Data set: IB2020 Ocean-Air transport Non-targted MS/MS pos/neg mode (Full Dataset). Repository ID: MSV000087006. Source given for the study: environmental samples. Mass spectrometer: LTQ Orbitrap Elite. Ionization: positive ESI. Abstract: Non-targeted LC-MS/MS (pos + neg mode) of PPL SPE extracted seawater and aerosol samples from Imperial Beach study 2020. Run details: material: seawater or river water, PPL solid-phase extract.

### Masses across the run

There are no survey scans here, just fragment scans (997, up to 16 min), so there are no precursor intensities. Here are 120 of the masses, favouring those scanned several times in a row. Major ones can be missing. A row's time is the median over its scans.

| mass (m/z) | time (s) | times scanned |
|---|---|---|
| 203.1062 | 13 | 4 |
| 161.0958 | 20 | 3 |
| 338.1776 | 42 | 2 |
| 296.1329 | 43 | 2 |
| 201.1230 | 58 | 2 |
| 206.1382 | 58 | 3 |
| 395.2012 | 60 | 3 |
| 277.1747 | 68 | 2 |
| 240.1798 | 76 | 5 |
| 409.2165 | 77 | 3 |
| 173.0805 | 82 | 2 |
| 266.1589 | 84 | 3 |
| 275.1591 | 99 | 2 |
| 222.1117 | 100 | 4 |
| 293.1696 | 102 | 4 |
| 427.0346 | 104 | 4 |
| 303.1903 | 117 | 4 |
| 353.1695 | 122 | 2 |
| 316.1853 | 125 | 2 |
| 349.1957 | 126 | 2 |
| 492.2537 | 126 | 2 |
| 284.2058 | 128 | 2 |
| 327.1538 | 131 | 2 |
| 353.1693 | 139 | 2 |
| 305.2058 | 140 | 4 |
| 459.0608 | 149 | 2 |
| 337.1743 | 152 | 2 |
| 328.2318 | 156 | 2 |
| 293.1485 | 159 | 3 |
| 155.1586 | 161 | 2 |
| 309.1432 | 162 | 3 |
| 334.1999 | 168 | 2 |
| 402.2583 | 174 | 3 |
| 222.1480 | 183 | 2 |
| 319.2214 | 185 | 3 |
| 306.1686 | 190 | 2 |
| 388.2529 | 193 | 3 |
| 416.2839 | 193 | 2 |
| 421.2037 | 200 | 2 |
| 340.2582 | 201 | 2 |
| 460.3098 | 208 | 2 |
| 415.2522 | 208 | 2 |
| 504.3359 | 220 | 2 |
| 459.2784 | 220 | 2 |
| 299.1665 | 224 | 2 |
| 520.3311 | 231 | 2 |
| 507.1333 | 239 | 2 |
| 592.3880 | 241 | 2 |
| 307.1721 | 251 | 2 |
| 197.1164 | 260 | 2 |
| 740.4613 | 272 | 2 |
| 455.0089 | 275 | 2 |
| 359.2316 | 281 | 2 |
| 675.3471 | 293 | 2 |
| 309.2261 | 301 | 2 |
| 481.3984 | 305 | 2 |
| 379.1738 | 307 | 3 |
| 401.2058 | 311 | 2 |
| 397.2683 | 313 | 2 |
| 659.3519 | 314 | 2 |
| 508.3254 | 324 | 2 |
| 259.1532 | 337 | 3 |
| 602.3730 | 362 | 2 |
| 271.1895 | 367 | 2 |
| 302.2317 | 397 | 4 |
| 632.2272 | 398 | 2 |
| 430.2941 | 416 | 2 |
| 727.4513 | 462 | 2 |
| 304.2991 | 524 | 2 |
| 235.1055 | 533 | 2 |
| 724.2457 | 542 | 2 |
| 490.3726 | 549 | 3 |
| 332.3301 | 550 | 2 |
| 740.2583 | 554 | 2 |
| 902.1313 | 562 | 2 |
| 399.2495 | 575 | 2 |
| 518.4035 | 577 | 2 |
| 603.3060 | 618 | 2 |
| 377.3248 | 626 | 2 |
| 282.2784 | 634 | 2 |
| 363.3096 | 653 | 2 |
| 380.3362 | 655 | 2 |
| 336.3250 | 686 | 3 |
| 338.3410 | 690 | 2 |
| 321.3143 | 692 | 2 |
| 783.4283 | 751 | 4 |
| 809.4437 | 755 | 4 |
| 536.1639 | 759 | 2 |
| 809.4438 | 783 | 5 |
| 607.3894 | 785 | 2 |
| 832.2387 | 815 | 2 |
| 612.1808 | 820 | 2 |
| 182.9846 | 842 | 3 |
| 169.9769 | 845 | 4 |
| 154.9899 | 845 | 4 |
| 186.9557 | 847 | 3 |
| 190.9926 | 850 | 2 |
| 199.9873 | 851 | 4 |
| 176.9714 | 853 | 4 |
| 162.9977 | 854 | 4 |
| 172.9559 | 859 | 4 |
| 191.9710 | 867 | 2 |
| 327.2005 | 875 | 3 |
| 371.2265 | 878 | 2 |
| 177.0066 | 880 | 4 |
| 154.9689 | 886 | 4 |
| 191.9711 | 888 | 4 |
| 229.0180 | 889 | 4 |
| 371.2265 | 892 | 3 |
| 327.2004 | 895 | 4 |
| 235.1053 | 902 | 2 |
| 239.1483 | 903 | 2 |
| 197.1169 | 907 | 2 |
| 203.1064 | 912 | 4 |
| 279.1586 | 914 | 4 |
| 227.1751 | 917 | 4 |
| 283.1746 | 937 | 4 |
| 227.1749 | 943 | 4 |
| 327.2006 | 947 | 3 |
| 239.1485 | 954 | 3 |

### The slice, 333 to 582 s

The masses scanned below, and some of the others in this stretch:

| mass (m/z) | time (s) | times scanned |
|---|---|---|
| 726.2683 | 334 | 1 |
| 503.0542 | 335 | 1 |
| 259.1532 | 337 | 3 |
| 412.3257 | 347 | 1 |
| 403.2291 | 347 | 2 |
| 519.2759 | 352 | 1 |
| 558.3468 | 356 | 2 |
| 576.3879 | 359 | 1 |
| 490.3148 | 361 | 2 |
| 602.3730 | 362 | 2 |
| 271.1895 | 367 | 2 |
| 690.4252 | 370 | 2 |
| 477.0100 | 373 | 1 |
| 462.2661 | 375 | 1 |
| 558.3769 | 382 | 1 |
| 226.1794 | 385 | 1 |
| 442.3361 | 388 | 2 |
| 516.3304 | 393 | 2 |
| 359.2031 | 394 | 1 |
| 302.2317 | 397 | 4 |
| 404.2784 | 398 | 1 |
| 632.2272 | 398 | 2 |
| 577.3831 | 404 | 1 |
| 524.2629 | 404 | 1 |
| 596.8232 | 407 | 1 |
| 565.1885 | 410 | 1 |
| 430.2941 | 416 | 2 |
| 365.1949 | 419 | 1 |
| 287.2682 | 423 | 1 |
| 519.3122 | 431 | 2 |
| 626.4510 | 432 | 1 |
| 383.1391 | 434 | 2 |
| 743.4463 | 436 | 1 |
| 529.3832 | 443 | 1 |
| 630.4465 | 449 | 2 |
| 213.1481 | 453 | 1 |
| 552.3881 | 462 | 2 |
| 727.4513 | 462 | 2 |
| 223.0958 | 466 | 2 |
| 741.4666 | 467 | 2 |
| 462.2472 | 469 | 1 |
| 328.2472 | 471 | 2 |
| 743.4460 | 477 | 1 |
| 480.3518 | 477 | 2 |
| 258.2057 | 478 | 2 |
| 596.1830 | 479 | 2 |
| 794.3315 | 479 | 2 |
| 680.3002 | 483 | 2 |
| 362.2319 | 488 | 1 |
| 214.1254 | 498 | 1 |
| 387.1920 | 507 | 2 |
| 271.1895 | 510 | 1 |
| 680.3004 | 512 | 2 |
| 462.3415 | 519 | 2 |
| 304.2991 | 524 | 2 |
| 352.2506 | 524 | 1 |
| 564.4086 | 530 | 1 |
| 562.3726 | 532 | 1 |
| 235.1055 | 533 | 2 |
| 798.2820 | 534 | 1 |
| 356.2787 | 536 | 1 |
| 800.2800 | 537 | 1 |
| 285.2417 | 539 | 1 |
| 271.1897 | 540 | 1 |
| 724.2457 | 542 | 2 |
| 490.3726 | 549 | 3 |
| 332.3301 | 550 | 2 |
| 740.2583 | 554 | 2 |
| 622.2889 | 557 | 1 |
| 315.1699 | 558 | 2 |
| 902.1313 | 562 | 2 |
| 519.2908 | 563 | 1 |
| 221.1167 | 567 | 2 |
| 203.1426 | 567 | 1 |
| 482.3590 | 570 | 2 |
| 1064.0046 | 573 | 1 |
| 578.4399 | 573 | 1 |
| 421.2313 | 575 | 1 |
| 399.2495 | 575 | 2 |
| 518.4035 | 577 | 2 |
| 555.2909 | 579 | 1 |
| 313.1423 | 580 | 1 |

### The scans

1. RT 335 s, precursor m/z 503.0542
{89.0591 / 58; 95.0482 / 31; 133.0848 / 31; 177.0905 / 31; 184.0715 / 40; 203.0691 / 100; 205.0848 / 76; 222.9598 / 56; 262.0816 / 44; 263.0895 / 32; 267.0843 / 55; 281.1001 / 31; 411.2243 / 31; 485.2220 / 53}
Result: Small ions: 133.0848 C6H13O3+, 95.0482 C6H7O+, 89.0591 C4H9O2+.

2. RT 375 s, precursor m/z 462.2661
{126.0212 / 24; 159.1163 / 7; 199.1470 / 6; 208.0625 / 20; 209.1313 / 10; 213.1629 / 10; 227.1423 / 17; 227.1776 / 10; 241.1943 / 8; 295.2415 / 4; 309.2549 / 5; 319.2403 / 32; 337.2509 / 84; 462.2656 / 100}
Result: Level 3: related to the [M+H-2H2O]+ ion of Taurocholic acid, CC(CCC(=O)NCCS(=O)(=O)O)C1CCC2C3C(O)CC4CC(O)CCC4(C)C3CC(O)C12C, with -H2O (-18.0106 Da). That gives C26H40NO4S+. The scaffold is a hypothesis.
Peaks:
m/z 126.0212 C2H8NO3S+
m/z 159.1163 C12H15+
m/z 199.1470 C15H19+
m/z 208.0625 C7H14NO4S+
m/z 209.1313 C16H17+
m/z 213.1629 C16H21+
m/z 227.1423 C16H19O+
m/z 227.1776 C17H23+
m/z 241.1943 C18H25+
m/z 319.2403 C24H31+
m/z 337.2509 C24H33O+ (C2H7NO3S lost)
m/z 462.2656 C26H40NO4S+ (precursor)

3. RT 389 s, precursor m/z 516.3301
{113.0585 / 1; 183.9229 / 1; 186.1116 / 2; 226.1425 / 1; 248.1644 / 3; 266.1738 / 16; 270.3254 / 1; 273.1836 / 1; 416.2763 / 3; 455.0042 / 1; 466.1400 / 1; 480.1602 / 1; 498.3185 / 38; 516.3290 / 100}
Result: The ion is C30H46NO6+. Estimated probability 1.00.
Peaks:
m/z 186.1116 C9H16NO3+
m/z 266.1738 C15H24NO3+
m/z 416.2763 C25H38NO4+ (C5H8O2 lost)
m/z 498.3185 C30H44NO5+ (H2O lost)
m/z 516.3290 C30H46NO6+ (precursor)

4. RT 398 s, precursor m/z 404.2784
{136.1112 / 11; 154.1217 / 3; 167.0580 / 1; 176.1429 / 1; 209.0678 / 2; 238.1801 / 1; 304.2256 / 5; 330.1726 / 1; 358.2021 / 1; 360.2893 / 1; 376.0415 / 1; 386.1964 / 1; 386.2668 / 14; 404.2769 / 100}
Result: The ion is C24H38NO4+. Estimated probability 0.99.
Peaks:
m/z 136.1112 C9H14N+
m/z 154.1217 C9H16NO+
m/z 176.1429 C12H18N+
m/z 209.0678 C10H11NO4+•
m/z 304.2256 C19H30NO2+ (C5H8O2 lost)
m/z 386.2668 C24H36NO3+ (H2O lost)
m/z 404.2769 C24H38NO4+ (precursor)

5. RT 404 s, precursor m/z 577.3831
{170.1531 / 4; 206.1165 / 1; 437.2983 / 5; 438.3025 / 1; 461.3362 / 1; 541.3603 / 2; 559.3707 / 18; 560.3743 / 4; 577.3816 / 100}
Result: Ion formula probably C32H53N2O7+. Estimated probability 0.66.
Peaks:
m/z 170.1531 C10H20NO+
m/z 206.1165 C12H16NO2+
m/z 437.2983 C24H41N2O5+ (C8H12O2 lost)
m/z 541.3603 C32H49N2O5+ (2 H2O lost)
m/z 559.3707 C32H51N2O6+ (H2O lost)
m/z 577.3816 C32H53N2O7+ (precursor)

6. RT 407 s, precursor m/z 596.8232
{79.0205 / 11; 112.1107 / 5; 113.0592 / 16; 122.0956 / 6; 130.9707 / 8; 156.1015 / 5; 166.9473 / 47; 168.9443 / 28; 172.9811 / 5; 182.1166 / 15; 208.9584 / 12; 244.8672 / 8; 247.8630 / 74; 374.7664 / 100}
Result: Reads as inorganic or metal-containing ion. Estimated probability 0.80.

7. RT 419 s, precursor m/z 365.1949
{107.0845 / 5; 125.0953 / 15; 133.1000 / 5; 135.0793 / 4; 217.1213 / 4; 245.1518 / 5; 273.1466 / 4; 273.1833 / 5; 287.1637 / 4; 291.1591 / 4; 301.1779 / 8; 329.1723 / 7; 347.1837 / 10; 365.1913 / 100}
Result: Likely formula C20H28O6 ([M+H]+, ion C20H29O6+). Estimated probability 0.84.
Peaks:
m/z 107.0845 C8H11+
m/z 125.0953 C8H13O+
m/z 133.1000 C10H13+
m/z 135.0793 C9H11O+
m/z 217.1213 C14H17O2+ (C6H12O4 lost)
m/z 245.1518 C16H21O2+ (C4H8O4 lost)
m/z 273.1466 C17H21O3+ (C3H8O3 lost)
m/z 273.1833 C18H25O2+ (C2H4O4 lost)
m/z 301.1779 C19H25O3+ (CH2O2 + H2O lost)
m/z 329.1723 C20H25O4+ (2 H2O lost)
m/z 347.1837 C20H27O5+ (H2O lost)
m/z 365.1913 C20H29O6+ (precursor)

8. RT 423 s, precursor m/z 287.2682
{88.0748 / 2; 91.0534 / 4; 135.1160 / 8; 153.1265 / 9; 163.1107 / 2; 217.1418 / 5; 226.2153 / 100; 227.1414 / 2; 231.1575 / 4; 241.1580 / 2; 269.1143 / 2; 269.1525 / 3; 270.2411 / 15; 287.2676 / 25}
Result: Likely formula C16H34N2O2 ([M+H]+, ion C16H35N2O2+). Estimated probability 0.97.
Possible structures for C16H34N2O2 [M+H]+ (probability):
46% N-[2-(2-hydroxyethylamino)ethyl]dodecanamide, CCCCCCCCCCCC(=O)NCCNCCO
54% not listed
Peaks:
m/z 135.1160 C10H15+
m/z 153.1265 C10H17O+
m/z 226.2153 C14H28NO+ (C2H7NO lost)
m/z 270.2411 C16H32NO2+ (NH3 lost)
m/z 287.2676 C16H35N2O2+ (precursor)

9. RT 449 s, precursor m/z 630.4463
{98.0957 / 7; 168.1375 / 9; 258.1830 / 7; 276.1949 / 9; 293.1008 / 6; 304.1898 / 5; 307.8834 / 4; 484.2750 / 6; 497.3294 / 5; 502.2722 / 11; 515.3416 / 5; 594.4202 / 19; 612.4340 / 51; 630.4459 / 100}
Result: Ion formula probably C36H60N3O6+. Estimated probability 0.63.
Peaks:
m/z 98.0957 C6H12N+
m/z 168.1375 C10H18NO+
m/z 258.1830 C17H24NO+
m/z 276.1949 C17H26NO2+
m/z 293.1008 C15H17O6+
m/z 612.4340 C36H58N3O5+ (H2O lost)
m/z 630.4459 C36H60N3O6+ (precursor)

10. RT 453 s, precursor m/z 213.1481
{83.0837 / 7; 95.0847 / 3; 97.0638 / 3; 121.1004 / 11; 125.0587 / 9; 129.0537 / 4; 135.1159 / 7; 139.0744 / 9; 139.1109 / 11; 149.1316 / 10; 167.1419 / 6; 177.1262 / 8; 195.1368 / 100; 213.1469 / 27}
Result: Likely formula C12H20O3 ([M+H]+, ion C12H21O3+). Estimated probability 0.89.
Possible structures for C12H20O3 [M+H]+ (probability):
5% 5-hexyl-4-hydroxy-3,5-dimethylfuran-2-one, CCCCCCC1(C)OC(=O)C(C)=C1O
5% Alkyldihydropyrone C, CCC(C)CCC1CC(O)=C(C)C(=O)O1
90% not listed
Peaks:
m/z 121.1004 C9H13+ (C3H8O3 lost)
m/z 125.0587 C7H9O2+ (C5H12O lost)
m/z 135.1159 C10H15+ (C2H6O3 lost)
m/z 139.0744 C8H11O2+ (C4H10O lost)
m/z 139.1109 C9H15O+ (C3H6O2 lost)
m/z 149.1316 C11H17+ (CH2O2 + H2O lost)
m/z 167.1419 C11H19O+ (CH2O2 lost)
m/z 177.1262 C12H17O+ (2 H2O lost)
m/z 195.1368 C12H19O2+ (H2O lost)
m/z 213.1469 C12H21O3+ (precursor)

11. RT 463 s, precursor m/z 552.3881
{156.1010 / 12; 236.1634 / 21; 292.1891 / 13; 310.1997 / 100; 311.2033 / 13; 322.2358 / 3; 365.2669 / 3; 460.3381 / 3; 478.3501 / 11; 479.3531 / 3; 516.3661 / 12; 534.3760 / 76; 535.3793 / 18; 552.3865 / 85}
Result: Ion formula probably C31H54NO7+. Estimated probability 0.84.
Peaks:
m/z 156.1010 C8H14NO2+
m/z 236.1634 C14H22NO2+
m/z 292.1891 C17H26NO3+
m/z 310.1997 C17H28NO4+
m/z 478.3501 C28H48NO5+ (C3H6O2 lost)
m/z 516.3661 C31H50NO5+ (2 H2O lost)
m/z 534.3760 C31H52NO6+ (H2O lost)
m/z 552.3865 C31H54NO7+ (precursor)

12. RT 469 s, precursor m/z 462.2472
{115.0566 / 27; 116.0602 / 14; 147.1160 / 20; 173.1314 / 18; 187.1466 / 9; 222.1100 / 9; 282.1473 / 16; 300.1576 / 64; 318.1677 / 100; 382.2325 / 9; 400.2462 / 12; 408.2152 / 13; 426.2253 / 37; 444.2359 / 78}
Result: The ion is C25H36NO7+. Estimated probability 0.99.
Peaks:
m/z 147.1160 C11H15+
m/z 173.1314 C13H17+
m/z 187.1466 C14H19+
m/z 222.1100 C12H16NO3+
m/z 282.1473 C18H20NO2+ (C7H16O5 lost)
m/z 300.1576 C18H22NO3+ (C7H14O4 lost)
m/z 318.1677 C18H24NO4+ (C7H12O3 lost)
m/z 400.2462 C24H34NO4+ (CH2O3 lost)
m/z 408.2152 C25H30NO4+ (3 H2O lost)
m/z 426.2253 C25H32NO5+ (2 H2O lost)
m/z 444.2359 C25H34NO6+ (H2O lost)

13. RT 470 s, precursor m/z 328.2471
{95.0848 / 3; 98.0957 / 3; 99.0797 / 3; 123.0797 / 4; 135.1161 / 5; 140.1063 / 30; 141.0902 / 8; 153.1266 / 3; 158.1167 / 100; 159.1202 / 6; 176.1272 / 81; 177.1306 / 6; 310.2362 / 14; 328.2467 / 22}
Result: Level 2: C18H33NO4 | [M+H]+ | CC(C)CC1NC(=O)CCCCCCCC(C)OC(=O)CC1O.
Peaks:
m/z 123.0797 C8H11O+
m/z 135.1161 C10H15+ (C8H19NO4 lost)
m/z 140.1063 C8H14NO+ (C10H20O3 lost)
m/z 158.1167 C8H16NO2+ (C10H18O2 lost)
m/z 176.1272 C8H18NO3+ (C10H16O lost)
m/z 310.2362 C18H32NO3+ (H2O lost)
m/z 328.2467 C18H34NO4+ (precursor)

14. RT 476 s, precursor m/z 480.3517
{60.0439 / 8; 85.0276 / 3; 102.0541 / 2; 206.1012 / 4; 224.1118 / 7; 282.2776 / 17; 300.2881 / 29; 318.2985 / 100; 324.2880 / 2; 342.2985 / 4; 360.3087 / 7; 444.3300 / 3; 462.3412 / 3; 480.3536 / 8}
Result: The ion is C24H50NO8+. Estimated probability 1.00.
Peaks:
m/z 60.0439 C2H6NO+
m/z 206.1012 C8H16NO5+
m/z 224.1118 C8H18NO6+
m/z 282.2776 C18H36NO+ (C6H14O7 lost)
m/z 300.2881 C18H38NO2+ (C6H12O6 lost)
m/z 318.2985 C18H40NO3+ (C6H10O5 lost)
m/z 360.3087 C20H42NO4+ (C4H8O4 lost)
m/z 480.3536 C24H50NO8+ (precursor)

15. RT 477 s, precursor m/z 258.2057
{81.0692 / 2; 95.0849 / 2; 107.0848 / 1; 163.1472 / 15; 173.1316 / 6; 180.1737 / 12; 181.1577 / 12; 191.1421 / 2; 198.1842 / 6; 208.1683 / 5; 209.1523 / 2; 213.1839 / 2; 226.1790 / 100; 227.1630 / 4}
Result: Likely formula C14H27NO3 ([M+H]+, ion C14H28NO3+). Estimated probability 0.98. Class: Fatty Acyls.
Possible structures for C14H27NO3 [M+H]+ (probability):
9% COC(=O)CCCCCCCCCCCC(N)=O (in silico)
3% 14-amino-14-oxotetradecanoic acid, NC(=O)CCCCCCCCCCCCC(=O)O (in silico)
88% not listed
Peaks:
m/z 163.1472 C12H19+
m/z 173.1316 C13H17+
m/z 180.1737 C12H22N+ (C2H6O3 lost)
m/z 181.1577 C12H21O+ (C2H7NO2 lost)
m/z 198.1842 C12H24NO+ (C2H4O2 lost)
m/z 208.1683 C13H22NO+
m/z 226.1790 C13H24NO2+ (CH4O lost)

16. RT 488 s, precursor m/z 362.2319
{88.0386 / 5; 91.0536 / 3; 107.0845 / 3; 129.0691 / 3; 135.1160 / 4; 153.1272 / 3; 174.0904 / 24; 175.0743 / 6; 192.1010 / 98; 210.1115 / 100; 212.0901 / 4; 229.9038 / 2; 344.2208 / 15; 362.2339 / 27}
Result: Likely formula C21H31NO4 ([M+H]+, ion C21H32NO4+). Estimated probability 0.72.
Peaks:
m/z 88.0386 C3H6NO2+
m/z 135.1160 C10H15+
m/z 174.0904 C11H12NO+ (C10H20O3 lost)
m/z 175.0743 C11H11O2+ (C10H21NO2 lost)
m/z 192.1010 C11H14NO2+ (C10H18O2 lost)
m/z 210.1115 C11H16NO3+ (C10H16O lost)
m/z 344.2208 C21H30NO3+ (H2O lost)
m/z 362.2339 C21H32NO4+ (precursor)

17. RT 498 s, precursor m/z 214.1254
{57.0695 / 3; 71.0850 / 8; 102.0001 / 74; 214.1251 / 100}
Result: Octhilinone, CCCCCCCCn1sccc1=O; C11H19NOS, [M+H]+. No standard was run. Estimated probability 0.97.
Possible structures for C11H19NOS [M+H]+ (probability):
97% Octhilinone, CCCCCCCCn1sccc1=O
3% not listed
Peaks:
m/z 57.0695 C4H9+ from *CCCC
m/z 71.0850 C5H11+ from *CCCCC
m/z 102.0001 C3H4NOS+ (C8H16 lost)
m/z 214.1251 C11H20NOS+ (precursor)

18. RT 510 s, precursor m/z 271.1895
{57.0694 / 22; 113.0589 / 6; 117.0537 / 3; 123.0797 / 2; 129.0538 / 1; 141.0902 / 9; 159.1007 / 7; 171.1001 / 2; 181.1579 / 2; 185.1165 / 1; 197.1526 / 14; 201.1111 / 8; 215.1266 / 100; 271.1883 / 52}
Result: Likely formula C15H26O4 ([M+H]+, ion C15H27O4+). Estimated probability 0.87.
Peaks:
m/z 57.0694 C4H9+
m/z 113.0589 C6H9O2+ (C9H18O2 lost)
m/z 141.0902 C8H13O2+ (C7H14O2 lost)
m/z 159.1007 C8H15O3+ (C7H12O lost)
m/z 197.1526 C12H21O2+ (C3H6O2 lost)
m/z 201.1111 C10H17O4+ (C5H10 lost)
m/z 215.1266 C11H19O4+ (C4H8 lost)
m/z 271.1883 C15H27O4+ (precursor)

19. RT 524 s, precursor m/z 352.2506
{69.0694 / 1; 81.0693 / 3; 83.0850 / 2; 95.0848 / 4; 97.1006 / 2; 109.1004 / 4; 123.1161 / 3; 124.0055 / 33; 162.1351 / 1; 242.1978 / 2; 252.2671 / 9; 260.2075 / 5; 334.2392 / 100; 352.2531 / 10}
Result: Likely formula C17H37NO4S ([M+H]+, ion C17H38NO4S+). Estimated probability 0.98.
Peaks:
m/z 95.0848 C7H11+
m/z 109.1004 C8H13+
m/z 124.0055 C2H6NO3S+
m/z 252.2671 C17H34N+
m/z 334.2392 C17H36NO3S+ (H2O lost)
m/z 352.2531 C17H38NO4S+ (precursor)

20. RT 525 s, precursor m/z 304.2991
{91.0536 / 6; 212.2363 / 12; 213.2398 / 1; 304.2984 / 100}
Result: Benzododecinium, CCCCCCCCCCCC[N+](C)(C)Cc1ccccc1 or a close isomer (C21H38N, [M]+). Estimated probability 0.96.
Peaks:
m/z 91.0536 C7H7+
m/z 212.2363 C14H30N+ (C7H8 lost)
m/z 304.2984 C21H38N+ (precursor)

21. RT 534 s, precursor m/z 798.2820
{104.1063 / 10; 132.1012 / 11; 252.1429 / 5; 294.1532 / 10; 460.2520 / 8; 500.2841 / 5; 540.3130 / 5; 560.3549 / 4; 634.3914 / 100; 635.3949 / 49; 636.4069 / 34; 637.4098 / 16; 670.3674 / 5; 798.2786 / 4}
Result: Small ions: 132.1012 C6H14NO2+, 104.1063 C5H14NO+.

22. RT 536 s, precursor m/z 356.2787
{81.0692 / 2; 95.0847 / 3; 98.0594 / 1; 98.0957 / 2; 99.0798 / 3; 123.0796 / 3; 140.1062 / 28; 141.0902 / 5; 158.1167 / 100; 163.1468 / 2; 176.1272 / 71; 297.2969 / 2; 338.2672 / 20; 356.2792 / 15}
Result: The ion is C20H38NO4+. Estimated probability 1.00.
Peaks:
m/z 140.1062 C8H14NO+
m/z 141.0902 C8H13O2+
m/z 158.1167 C8H16NO2+ (C12H22O2 lost)
m/z 176.1272 C8H18NO3+ (C12H20O lost)
m/z 338.2672 C20H36NO3+ (H2O lost)
m/z 356.2792 C20H38NO4+ (precursor)

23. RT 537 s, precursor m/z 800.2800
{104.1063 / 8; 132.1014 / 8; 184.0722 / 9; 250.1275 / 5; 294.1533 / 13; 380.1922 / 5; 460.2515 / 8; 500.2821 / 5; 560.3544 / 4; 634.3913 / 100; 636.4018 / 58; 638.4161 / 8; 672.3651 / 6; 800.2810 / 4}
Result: Small ions: 132.1014 C6H14NO2+, 104.1063 C5H14NO+.

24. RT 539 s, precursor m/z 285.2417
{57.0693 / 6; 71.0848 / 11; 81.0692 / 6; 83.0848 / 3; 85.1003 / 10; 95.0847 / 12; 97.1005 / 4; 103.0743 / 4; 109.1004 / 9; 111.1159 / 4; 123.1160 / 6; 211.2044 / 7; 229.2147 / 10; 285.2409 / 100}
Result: The ion is C17H33O3+. Estimated probability 1.00.
Peaks:
m/z 57.0693 C4H9+
m/z 71.0848 C5H11+
m/z 81.0692 C6H9+
m/z 83.0848 C6H11+
m/z 85.1003 C6H13+
m/z 95.0847 C7H11+ (C10H22O3 lost)
m/z 97.1005 C7H13+ (C10H20O3 lost)
m/z 103.0743 C5H11O2+ (C12H22O lost)
m/z 109.1004 C8H13+ (C9H20O3 lost)
m/z 111.1159 C8H15+ (C9H18O3 lost)
m/z 123.1160 C9H15+ (C8H18O3 lost)
m/z 211.2044 C14H27O+ (C3H6O2 lost)
m/z 229.2147 C14H29O2+ (C3H4O lost)
m/z 285.2409 C17H33O3+ (precursor)

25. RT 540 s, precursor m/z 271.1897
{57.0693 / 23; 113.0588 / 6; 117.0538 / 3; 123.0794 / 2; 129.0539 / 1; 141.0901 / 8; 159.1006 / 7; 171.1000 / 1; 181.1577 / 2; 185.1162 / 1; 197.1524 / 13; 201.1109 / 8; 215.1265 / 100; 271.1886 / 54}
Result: Likely formula C15H26O4 ([M+H]+, ion C15H27O4+). Estimated probability 0.87.
Peaks:
m/z 57.0693 C4H9+
m/z 113.0588 C6H9O2+ (C9H18O2 lost)
m/z 141.0901 C8H13O2+ (C7H14O2 lost)
m/z 159.1006 C8H15O3+ (C7H12O lost)
m/z 197.1524 C12H21O2+ (C3H6O2 lost)
m/z 201.1109 C10H17O4+ (C5H10 lost)
m/z 215.1265 C11H19O4+ (C4H8 lost)
m/z 271.1886 C15H27O4+ (precursor)

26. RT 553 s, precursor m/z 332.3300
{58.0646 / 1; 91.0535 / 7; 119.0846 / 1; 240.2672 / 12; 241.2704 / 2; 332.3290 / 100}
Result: The ion is C23H42N+. Estimated probability 1.00. Class: Benzene and substituted derivatives.
Peaks:
m/z 58.0646 C3H8N+
m/z 91.0535 C7H7+
m/z 119.0846 C9H11+
m/z 240.2672 C16H34N+ (C7H8 lost)
m/z 332.3290 C23H42N+ (precursor)

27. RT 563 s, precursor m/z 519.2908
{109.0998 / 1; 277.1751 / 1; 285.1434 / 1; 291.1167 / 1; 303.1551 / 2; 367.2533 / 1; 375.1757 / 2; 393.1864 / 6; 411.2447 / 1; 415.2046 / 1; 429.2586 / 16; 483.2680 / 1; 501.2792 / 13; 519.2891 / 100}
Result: Likely formula C27H44O8 ([M+Na]+, ion C27H44NaO8+). Estimated probability 0.98.
Peaks:
m/z 277.1751 C15H26NaO3+
m/z 303.1551 C16H24NaO4+
m/z 375.1757 C19H28NaO6+ (C8H16O2 lost)
m/z 393.1864 C19H30NaO7+ (C8H14O lost)
m/z 429.2586 C24H38NaO5+ (C3H6O3 lost)
m/z 501.2792 C27H42NaO7+ (H2O lost)
m/z 519.2891 C27H44NaO8+ (precursor)

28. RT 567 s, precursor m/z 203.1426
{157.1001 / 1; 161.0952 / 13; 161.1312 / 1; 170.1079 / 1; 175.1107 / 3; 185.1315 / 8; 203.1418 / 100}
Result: The ion is C14H19O+. Estimated probability 1.00.
Peaks:
m/z 157.1001 C12H13+ (C2H6O lost)
m/z 161.0952 C11H13O+ (C3H6 lost)
m/z 161.1312 C12H17+ (C2H2O lost)
m/z 175.1107 C12H15O+ (C2H4 lost)
m/z 185.1315 C14H17+ (H2O lost)
m/z 203.1418 C14H19O+ (precursor)

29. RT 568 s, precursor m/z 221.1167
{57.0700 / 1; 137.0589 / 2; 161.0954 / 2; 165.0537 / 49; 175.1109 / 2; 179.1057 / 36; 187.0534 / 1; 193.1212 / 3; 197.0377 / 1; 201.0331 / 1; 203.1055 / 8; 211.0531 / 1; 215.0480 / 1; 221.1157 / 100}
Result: The ion is C13H17O3+. Estimated probability 1.00.
Peaks:
m/z 137.0589 C8H9O2+ (C5H8O lost)
m/z 161.0954 C11H13O+ (C2H4O2 lost)
m/z 165.0537 C9H9O3+ (C4H8 lost)
m/z 179.1057 C11H15O2+ (C2H2O lost)
m/z 193.1212 C12H17O2+ (CO lost)
m/z 203.1055 C13H15O2+ (H2O lost)
m/z 221.1157 C13H17O3+ (precursor)

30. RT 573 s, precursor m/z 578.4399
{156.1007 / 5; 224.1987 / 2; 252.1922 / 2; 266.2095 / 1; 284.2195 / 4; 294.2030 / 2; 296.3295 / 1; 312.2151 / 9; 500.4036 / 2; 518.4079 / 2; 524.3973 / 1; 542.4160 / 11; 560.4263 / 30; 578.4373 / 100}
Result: Ion formula probably C34H60NO6+. Estimated probability 0.84.
Peaks:
m/z 156.1007 C8H14NO2+
m/z 224.1987 C14H26NO+
m/z 266.2095 C16H28NO2+
m/z 284.2195 C16H30NO3+
m/z 312.2151 C17H30NO4+
m/z 542.4160 C34H56NO4+ (2 H2O lost)
m/z 560.4263 C34H58NO5+ (H2O lost)
m/z 578.4373 C34H60NO6+ (precursor)

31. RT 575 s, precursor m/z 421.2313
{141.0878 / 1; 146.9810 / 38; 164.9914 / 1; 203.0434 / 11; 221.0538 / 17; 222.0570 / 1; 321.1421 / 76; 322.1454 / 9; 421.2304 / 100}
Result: Likely formula C18H39O7P ([M+Na]+, ion C18H39NaO7P+). Estimated probability 1.00.
Possible structures for C18H39O7P [M+Na]+ (probability):
17% Tri(butoxyethyl)phosphate, CCCCOCCOP(=O)(OCCOCCCC)OCCOCCCC
83% not listed
Peaks:
m/z 146.9810 C2H5NaO4P+
m/z 203.0434 C6H13NaO4P+
m/z 221.0538 C6H15NaO5P+
m/z 321.1421 C12H27NaO6P+ (C6H12O lost)
m/z 421.2304 C18H39NaO7P+ (precursor)

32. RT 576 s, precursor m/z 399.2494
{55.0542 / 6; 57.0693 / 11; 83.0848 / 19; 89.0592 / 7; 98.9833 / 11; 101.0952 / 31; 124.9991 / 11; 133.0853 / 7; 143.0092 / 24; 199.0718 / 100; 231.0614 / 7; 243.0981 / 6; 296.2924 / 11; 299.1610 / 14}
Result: Appears at about the same time as scan 31, and together they fit one molecule, C18H39O7P, as [M+Na]+ there and [M+H]+ here. Formula C18H39O7P, ion [M+H]+. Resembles Tri(butoxyethyl)phosphate (CCCCOCCOP(=O)(OCCOCCCC)OCCOCCCC) but not peak for peak; possibly an isomer. (Organic acids and derivatives / Organic phosphoric acids and derivatives).
Peaks:
m/z 57.0693 C4H9+
m/z 83.0848 C6H11+
m/z 98.9833 H4O4P+
m/z 101.0952 C6H13O+
m/z 124.9991 C2H6O4P+
m/z 143.0092 C2H8O5P+
m/z 199.0718 C6H16O5P+
m/z 243.0981 C8H20O6P+ (C10H20O lost)

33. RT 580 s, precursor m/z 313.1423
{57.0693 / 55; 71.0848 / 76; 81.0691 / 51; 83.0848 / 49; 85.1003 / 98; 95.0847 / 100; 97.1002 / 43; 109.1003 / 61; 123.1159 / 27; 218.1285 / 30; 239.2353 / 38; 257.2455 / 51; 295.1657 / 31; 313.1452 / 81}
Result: The ion is C19H21O4+. Estimated probability 0.99.
Peaks:
m/z 57.0693 C4H9+
m/z 71.0848 C5H11+
m/z 81.0691 C6H9+
m/z 83.0848 C6H11+
m/z 85.1003 C6H13+
m/z 95.0847 C7H11+
m/z 97.1002 C7H13+
m/z 109.1003 C8H13+
m/z 123.1159 C9H15+ (C10H6O4 lost)
m/z 218.1285 C14H18O2+•

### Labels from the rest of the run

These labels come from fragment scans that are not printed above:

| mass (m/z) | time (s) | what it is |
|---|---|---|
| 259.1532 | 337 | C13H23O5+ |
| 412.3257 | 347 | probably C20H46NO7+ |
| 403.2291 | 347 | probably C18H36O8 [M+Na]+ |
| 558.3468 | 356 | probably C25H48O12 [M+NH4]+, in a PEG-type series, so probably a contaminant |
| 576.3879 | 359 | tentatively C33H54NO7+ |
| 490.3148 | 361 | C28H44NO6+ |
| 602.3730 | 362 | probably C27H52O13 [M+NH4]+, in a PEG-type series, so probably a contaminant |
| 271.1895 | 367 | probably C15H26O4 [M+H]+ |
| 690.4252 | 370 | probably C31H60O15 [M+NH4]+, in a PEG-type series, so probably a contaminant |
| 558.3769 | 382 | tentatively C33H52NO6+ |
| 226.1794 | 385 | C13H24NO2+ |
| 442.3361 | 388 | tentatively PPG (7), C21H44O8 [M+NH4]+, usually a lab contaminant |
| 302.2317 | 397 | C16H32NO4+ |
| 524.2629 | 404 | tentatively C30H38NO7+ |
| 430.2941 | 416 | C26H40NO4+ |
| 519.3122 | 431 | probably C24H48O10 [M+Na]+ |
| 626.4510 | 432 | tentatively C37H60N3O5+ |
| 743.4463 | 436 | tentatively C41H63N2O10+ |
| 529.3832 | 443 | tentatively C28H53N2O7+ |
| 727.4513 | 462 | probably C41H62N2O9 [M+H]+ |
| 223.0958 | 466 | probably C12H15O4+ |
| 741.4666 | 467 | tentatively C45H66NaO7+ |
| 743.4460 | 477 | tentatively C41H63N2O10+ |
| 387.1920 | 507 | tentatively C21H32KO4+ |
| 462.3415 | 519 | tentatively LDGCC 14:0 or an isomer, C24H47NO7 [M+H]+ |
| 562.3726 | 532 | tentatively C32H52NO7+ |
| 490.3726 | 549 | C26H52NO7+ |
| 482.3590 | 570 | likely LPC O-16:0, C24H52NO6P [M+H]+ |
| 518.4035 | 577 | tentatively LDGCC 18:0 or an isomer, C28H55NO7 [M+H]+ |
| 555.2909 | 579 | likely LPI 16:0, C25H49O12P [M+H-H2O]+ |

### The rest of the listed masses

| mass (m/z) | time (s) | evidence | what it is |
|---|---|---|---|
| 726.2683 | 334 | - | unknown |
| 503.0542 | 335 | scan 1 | unknown |
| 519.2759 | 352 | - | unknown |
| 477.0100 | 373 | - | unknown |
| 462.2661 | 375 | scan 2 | C26H40NO4S+ |
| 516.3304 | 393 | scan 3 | C30H46NO6+ |
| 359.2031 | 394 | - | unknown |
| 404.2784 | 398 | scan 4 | C24H38NO4+ |
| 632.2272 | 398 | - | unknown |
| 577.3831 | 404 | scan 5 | tentatively C32H53N2O7+ |
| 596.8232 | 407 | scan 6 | probably an inorganic or metal-containing ion |
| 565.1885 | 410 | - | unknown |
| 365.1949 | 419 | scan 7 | probably C20H28O6 [M+H]+ |
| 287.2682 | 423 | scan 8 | probably C16H34N2O2 [M+H]+ |
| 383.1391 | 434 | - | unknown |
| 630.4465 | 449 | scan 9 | tentatively C36H60N3O6+ |
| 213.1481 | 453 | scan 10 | probably C12H20O3 [M+H]+ |
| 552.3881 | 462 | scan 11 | tentatively C31H54NO7+ |
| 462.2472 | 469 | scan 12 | C25H36NO7+ |
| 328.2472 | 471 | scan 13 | putatively CC(C)CC1NC(=O)CCCCCCCC(C)OC(=O)CC1O, C18H33NO4 [M+H]+ |
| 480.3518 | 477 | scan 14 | C24H50NO8+ |
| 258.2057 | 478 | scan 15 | probably C14H27NO3 [M+H]+ |
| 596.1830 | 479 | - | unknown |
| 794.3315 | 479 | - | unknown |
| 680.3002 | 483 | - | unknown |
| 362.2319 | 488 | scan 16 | probably C21H31NO4 [M+H]+ |
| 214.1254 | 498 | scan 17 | Octhilinone, C11H19NOS [M+H]+, usually a lab contaminant |
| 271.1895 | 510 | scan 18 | probably C15H26O4 [M+H]+ |
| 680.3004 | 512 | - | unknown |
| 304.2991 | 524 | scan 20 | Benzododecinium or an isomer, C21H38N [M]+, usually a lab contaminant |
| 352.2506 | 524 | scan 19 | probably C17H37NO4S [M+H]+ |
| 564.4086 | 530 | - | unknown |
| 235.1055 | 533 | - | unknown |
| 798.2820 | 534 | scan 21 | unknown |
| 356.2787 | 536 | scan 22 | C20H38NO4+ |
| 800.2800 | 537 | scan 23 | unknown |
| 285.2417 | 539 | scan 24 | C17H33O3+ |
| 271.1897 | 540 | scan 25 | probably C15H26O4 [M+H]+ |
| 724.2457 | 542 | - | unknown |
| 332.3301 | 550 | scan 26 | C23H42N+ |
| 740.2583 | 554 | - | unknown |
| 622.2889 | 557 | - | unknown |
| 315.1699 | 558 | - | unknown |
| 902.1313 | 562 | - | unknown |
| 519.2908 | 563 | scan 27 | probably C27H44O8 [M+Na]+ |
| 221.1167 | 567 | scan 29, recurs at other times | C13H17O3+ (perhaps background, or a peak's tail) |
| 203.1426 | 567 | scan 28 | C14H19O+ |
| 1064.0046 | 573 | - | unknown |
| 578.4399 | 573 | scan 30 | tentatively C34H60NO6+ |
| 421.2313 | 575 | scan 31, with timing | probably [M+Na]+ of the molecule that gives 399.2495 (tentatively Tri(butoxyethyl)phosphate or an isomer), usually a lab contaminant |
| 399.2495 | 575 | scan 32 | tentatively Tri(butoxyethyl)phosphate or an isomer, C18H39O7P [M+H]+, usually a lab contaminant |
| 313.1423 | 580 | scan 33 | C19H21O4+ |

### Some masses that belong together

- At 575 s, 2 masses probably come from one molecule, tentatively Tri(butoxyethyl)phosphate or an isomer (C18H39O7P), usually a lab contaminant: 399.2495 [M+H]+ and 421.2313 [M+Na]+.